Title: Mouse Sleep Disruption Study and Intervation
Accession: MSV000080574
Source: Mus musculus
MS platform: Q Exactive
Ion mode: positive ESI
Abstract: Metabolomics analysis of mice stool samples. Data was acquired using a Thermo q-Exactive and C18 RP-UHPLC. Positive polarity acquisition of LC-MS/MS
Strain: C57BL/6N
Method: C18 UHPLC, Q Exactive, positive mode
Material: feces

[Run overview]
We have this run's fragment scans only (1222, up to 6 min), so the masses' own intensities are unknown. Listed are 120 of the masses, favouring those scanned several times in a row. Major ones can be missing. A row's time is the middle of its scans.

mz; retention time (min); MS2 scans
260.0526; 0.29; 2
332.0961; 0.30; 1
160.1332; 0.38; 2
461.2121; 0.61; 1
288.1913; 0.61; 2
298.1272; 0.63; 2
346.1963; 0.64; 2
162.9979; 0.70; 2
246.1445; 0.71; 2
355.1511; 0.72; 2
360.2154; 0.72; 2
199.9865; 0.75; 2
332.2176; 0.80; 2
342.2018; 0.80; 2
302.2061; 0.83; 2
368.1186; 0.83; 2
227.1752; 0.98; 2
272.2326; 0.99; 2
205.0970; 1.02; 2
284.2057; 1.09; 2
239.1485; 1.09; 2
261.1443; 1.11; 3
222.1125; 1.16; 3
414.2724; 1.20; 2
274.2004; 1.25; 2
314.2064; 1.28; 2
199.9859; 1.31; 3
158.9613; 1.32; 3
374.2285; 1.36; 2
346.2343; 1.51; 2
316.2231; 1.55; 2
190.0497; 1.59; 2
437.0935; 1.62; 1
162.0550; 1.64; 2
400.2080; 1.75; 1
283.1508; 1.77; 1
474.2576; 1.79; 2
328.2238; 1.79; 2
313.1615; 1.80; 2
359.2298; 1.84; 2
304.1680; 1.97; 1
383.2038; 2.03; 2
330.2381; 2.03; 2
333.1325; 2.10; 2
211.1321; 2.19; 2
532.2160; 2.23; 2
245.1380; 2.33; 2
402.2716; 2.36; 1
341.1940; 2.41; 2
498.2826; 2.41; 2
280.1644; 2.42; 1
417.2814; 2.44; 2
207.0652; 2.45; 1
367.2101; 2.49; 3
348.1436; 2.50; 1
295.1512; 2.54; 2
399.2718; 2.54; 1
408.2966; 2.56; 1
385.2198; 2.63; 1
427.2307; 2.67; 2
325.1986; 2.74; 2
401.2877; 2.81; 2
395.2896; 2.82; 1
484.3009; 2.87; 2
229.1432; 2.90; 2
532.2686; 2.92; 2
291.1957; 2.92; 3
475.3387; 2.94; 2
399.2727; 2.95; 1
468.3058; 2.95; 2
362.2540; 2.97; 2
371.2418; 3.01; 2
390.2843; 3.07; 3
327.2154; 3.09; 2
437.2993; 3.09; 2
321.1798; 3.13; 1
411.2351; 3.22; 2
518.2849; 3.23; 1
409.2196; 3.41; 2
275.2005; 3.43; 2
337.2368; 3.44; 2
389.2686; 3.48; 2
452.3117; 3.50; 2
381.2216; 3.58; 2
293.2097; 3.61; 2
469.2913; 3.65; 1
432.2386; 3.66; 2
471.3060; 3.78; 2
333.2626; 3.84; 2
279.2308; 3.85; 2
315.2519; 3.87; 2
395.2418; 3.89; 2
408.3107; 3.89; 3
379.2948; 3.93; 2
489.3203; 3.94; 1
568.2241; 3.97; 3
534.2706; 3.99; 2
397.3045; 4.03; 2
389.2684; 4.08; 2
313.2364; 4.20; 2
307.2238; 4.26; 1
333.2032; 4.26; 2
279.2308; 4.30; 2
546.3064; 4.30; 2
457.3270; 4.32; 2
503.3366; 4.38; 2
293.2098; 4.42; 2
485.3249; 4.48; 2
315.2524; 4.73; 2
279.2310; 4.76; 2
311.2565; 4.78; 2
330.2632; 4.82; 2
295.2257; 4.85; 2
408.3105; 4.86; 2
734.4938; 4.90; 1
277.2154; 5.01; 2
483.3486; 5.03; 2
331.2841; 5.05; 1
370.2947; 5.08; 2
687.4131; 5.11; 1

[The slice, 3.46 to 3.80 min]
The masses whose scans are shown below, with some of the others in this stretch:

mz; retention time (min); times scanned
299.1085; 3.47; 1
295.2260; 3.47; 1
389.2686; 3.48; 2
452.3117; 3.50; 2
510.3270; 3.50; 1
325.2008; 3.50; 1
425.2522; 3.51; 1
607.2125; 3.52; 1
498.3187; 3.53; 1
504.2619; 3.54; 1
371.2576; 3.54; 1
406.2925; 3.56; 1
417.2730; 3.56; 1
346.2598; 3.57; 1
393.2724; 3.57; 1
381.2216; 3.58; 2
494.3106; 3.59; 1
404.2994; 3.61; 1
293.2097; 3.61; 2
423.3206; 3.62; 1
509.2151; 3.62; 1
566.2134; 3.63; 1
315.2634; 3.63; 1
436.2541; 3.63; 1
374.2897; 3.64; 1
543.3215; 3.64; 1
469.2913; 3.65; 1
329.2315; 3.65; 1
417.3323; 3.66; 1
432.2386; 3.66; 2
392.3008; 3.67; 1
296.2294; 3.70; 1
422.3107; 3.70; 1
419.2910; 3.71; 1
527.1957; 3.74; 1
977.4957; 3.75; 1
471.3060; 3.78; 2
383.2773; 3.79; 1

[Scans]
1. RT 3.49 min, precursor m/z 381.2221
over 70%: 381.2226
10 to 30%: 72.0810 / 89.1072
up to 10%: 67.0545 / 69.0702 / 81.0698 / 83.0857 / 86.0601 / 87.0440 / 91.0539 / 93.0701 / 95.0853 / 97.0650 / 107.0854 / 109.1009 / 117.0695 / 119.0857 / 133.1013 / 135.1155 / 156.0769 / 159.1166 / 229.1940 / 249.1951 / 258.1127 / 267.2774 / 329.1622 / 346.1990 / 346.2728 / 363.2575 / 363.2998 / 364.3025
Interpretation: Low-mass fragments fit 109.1009 C8H13+, 95.0853 C7H11+, 89.1072 C4H13N2+, 81.0698 C6H9+, 72.0810 C4H10N+. Formula: undetermined. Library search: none.

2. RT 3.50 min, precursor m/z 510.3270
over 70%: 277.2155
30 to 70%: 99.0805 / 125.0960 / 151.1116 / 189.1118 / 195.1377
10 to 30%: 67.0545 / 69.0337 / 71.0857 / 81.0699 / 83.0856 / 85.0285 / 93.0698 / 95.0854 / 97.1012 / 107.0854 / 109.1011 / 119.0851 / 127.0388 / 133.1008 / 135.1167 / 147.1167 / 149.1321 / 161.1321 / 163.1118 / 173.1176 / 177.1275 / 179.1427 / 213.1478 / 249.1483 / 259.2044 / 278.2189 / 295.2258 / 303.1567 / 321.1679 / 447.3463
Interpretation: Assigned ions: 277.2155 C18H29O2+, 195.1377 C12H19O2+, 189.1118 C9H17O4+, 151.1116 C10H15O+, 125.0960 C8H13O+, 99.0805 C6H11O+. Ion C24H48NO10+, likely [M+NH4]+ of C24H44O10; structure open. Confidence 0.88.

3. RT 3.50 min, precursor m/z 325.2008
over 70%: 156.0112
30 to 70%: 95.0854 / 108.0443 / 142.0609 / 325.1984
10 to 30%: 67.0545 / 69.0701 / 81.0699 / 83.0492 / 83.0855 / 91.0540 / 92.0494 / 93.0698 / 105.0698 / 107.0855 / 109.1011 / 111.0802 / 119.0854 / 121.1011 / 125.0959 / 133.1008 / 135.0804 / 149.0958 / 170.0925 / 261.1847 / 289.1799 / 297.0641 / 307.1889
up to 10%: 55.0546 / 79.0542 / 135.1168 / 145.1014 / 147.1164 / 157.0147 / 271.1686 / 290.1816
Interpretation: Neutral losses: H2O to 307.1889, 2 H2O to 289.1799, CH2O2 + H2O to 261.1847. Tentative composition C18H29O5+. A better scan would help confirm this. Confidence 0.71.

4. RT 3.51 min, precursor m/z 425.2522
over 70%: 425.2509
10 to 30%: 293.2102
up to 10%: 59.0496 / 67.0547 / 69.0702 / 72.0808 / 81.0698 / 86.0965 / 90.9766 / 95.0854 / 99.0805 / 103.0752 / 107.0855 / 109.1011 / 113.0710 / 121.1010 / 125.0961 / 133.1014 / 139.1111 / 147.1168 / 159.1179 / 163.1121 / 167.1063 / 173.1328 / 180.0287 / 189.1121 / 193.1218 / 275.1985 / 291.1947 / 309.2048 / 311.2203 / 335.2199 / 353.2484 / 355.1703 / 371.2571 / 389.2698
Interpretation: Neutral losses: C5H8O4 to 293.2102. Low-mass fragments fit 121.1010 C9H13+, 113.0710 C5H9N2O+, 95.0854 C7H11+, 86.0965 C5H12N+, 81.0698 C6H9+. Formula: undetermined. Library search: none.

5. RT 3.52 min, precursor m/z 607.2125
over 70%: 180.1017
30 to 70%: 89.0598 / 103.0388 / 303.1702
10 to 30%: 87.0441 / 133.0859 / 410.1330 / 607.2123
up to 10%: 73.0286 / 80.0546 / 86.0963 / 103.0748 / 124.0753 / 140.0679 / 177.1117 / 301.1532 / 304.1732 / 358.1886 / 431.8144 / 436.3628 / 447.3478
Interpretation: Tentative composition C31H36NaO11+. A better scan would help confirm this. Confidence 0.76.
Candidates for C31H36O11 [M+Na]+, with the chance of each: COc1cc(C(O)C(CO)Oc2c(OC)cc(C3OC(c4ccc(O)c(OC)c4)C4COCC34)cc2OC)ccc1O 10%; Hedyotol C, COc1cc(C(O)C(CO)Oc2c(OC)cc(C3OCC4C(c5ccc(O)c(OC)c5)OCC34)cc2OC)ccc1O 9%; Ficusesquilignan A, COc1cc(C(O)C(CO)Oc2ccc(C3OCC4C(c5cc(OC)c(O)c(OC)c5)OCC34)cc2OC)ccc1O 8%; COc1cc(C(O)C(OC)Oc2c(OC)cc(C3OCC4C(c5ccc(O)c(OC)c5)OCC34)cc2OC)ccc1O 6%; COc1ccc(C2OCC3C(c4cc(OC)c(OC(CO)C(O)c5ccc(O)c(OC)c5)c(OC)c4)OCC23)cc1O 4%; something else 63%

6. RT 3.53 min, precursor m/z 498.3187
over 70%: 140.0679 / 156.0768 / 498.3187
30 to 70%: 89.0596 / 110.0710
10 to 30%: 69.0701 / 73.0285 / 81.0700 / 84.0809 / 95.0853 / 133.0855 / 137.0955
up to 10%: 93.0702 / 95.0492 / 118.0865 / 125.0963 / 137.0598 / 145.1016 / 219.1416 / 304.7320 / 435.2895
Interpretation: Low-mass fragments fit 95.0853 C7H11+, 89.0596 C4H9O2+, 84.0809 C5H10N+, 81.0700 C6H9+, 73.0285 C3H5O2+. Often a marker: 89.0596 (polyethylene glycol unit); isomers are possible. Formula: undetermined. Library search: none.

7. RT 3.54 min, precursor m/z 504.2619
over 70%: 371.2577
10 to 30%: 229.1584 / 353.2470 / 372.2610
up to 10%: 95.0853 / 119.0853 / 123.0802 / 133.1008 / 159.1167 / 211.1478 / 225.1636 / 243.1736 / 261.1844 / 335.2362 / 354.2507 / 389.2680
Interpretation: Assigned ions: 261.1844 C17H25O2+, 243.1736 C17H23O+, 229.1584 C16H21O+, 119.0853 C9H11+. Composition C24H42NO8S+; not identified further. Some main peaks are unassigned, so the spectrum may be mixed.

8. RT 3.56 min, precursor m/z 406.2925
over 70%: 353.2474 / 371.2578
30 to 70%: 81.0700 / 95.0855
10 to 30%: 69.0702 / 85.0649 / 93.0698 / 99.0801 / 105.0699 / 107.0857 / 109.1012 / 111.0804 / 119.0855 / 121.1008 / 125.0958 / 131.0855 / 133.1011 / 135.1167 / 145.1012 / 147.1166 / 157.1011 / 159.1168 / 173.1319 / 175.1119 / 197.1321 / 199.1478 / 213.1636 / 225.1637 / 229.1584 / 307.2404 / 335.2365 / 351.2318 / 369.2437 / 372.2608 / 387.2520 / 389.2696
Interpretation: Neutral losses: H2O + NH3 to 371.2578. Assigned ions: 371.2578 C24H35O3+, 353.2474 C24H33O2+, 335.2365 C24H31O+, 121.1008 C9H13+, 95.0855 C7H11+, 81.0700 C6H9+. Ion C24H40NO4+, likely [M+NH4]+ of C24H36O4; structure open. Confidence 0.81. Likely class: Steroids and steroid derivatives.

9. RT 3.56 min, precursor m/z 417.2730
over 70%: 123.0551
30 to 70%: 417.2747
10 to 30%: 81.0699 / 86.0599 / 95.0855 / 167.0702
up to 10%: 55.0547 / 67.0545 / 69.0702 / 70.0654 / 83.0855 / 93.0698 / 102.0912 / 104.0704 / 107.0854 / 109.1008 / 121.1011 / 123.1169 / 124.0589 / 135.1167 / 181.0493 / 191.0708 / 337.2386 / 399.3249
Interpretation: Tentative composition C22H38N2NaO4+. This ion alone may not settle the call. Confidence 0.63.

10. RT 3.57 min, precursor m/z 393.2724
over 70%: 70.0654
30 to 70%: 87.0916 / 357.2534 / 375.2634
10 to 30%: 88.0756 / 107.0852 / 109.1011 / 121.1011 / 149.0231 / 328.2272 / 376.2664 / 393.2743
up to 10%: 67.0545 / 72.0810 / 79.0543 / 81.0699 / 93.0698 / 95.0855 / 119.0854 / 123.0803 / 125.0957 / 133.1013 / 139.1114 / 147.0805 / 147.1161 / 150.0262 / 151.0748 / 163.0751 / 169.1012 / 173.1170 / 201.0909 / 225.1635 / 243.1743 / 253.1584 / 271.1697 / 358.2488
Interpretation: Neutral losses: H2O to 375.2634, 2 H2O to 357.2534. Fragment formulas: 375.2634 C22H35N2O3+, 87.0916 C4H11N2+, 70.0654 C4H8N+. Ion C22H37N2O4+, likely [M+H]+ of C22H36N2O4; structure open. Confidence 0.83.

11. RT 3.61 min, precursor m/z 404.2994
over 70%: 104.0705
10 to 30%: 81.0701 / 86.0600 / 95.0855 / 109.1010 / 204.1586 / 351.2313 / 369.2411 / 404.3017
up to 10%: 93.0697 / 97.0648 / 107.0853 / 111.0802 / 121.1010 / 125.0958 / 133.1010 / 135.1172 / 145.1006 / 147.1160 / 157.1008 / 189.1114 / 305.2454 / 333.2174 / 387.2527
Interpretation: A weak lead: CAR 14:0;O2, C21H41NO6, [M+H]+. A better scan would help confirm this. Confidence 0.52.

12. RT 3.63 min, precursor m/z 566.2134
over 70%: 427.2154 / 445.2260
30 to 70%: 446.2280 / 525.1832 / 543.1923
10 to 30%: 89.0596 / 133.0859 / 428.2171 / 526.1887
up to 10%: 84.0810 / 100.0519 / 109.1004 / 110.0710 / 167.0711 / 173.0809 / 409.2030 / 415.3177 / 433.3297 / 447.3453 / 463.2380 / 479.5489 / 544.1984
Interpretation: Low-mass fragments fit 89.0596 C4H9O2+, 84.0810 C5H10N+. Often a marker: 89.0596 (polyethylene glycol unit); isomers are possible. Formula: undetermined. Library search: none.

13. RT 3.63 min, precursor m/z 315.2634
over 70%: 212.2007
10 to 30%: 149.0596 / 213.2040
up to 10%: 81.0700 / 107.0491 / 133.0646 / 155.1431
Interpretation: Fragment formulas: 212.2007 C13H26NO+, 149.0596 C9H9O2+, 133.0646 C9H9O+, 81.0700 C6H9+. [M+H]+ of C17H34N2O3; best candidate, uncertain: 2-[3-(decanoylamino)propyl-dimethylazaniumyl]acetate, CCCCCCCCCC(=O)NCCC[N+](C)(C)CC(=O)[O-]. Confidence 0.51.
Candidates for C17H34N2O3 [M+H]+, with the chance of each: 2-[3-(decanoylamino)propyl-dimethylazaniumyl]acetate, CCCCCCCCCC(=O)NCCC[N+](C)(C)CC(=O)[O-] 51%; something else 49%

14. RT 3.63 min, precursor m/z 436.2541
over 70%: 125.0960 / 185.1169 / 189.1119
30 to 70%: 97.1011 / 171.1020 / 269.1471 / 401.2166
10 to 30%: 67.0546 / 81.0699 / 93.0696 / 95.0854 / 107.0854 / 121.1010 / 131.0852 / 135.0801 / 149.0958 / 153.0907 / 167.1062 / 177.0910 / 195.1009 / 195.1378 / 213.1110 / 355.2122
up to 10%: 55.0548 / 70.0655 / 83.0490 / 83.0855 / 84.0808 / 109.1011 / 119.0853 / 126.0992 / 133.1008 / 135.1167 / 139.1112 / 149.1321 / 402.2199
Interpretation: Assigned product ions: 189.1119 C9H17O4+, 185.1169 C10H17O3+, 125.0960 C8H13O+. Composition C20H38NO9+; not identified further. Confidence 0.92.

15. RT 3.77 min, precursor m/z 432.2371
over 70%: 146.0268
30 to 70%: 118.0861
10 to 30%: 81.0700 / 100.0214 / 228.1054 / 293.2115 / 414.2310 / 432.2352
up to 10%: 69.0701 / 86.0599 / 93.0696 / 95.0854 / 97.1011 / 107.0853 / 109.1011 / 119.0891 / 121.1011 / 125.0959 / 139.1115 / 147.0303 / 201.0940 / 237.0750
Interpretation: Tentative composition C21H38NO6S+. A better scan would help confirm this. Confidence 0.72.

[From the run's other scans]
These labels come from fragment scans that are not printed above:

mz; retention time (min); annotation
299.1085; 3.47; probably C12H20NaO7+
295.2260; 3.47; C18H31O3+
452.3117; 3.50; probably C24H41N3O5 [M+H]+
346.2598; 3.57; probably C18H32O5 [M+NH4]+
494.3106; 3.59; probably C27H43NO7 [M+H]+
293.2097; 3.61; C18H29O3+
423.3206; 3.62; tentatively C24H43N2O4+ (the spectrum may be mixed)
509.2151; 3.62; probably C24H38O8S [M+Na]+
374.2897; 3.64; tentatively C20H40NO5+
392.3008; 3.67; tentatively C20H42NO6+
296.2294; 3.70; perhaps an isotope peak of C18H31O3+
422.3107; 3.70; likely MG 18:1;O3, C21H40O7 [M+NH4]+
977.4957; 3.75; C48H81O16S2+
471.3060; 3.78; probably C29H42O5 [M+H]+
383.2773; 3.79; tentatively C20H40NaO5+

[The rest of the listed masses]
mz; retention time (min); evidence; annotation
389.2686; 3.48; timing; probably [M+H]+ of the molecule that gives 406.2925 (C24H36O4)
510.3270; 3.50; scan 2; probably C24H44O10 [M+NH4]+
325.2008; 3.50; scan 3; tentatively C18H29O5+
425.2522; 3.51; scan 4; unknown
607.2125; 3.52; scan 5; tentatively C31H36NaO11+
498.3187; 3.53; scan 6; unknown
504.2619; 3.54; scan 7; probably C24H42NO8S+ (the spectrum may be mixed)
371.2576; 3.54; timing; probably [M+H-H2O]+ of the molecule that gives 406.2925 (C24H36O4)
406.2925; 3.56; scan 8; probably C24H36O4 [M+NH4]+
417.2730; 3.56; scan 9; tentatively C22H38N2NaO4+
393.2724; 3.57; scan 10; probably C22H36N2O4 [M+H]+
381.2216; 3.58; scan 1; unknown
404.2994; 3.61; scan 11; tentatively CAR 14:0;O2, C21H41NO6 [M+H]+
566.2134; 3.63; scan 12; unknown
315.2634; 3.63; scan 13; tentatively 2-[3-(decanoylamino)propyl-dimethylazaniumyl]acetate, C17H34N2O3 [M+H]+, usually a lab contaminant
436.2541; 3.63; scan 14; C20H38NO9+
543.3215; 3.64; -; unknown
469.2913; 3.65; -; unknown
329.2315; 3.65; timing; probably [M+H]+ of the molecule that gives 346.2598 (C18H32O5)
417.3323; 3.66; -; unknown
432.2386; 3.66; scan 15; tentatively C21H38NO6S+
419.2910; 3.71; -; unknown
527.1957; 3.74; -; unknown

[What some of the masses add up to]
- At 3.56 min, 3 masses probably come from one molecule, C24H36O4: 406.2925 [M+NH4]+, 389.2686 [M+H]+ and 371.2576 [M+H-H2O]+.
- At 3.57 min, 2 masses probably come from one molecule, C18H32O5: 346.2598 [M+NH4]+ and 329.2315 [M+H]+.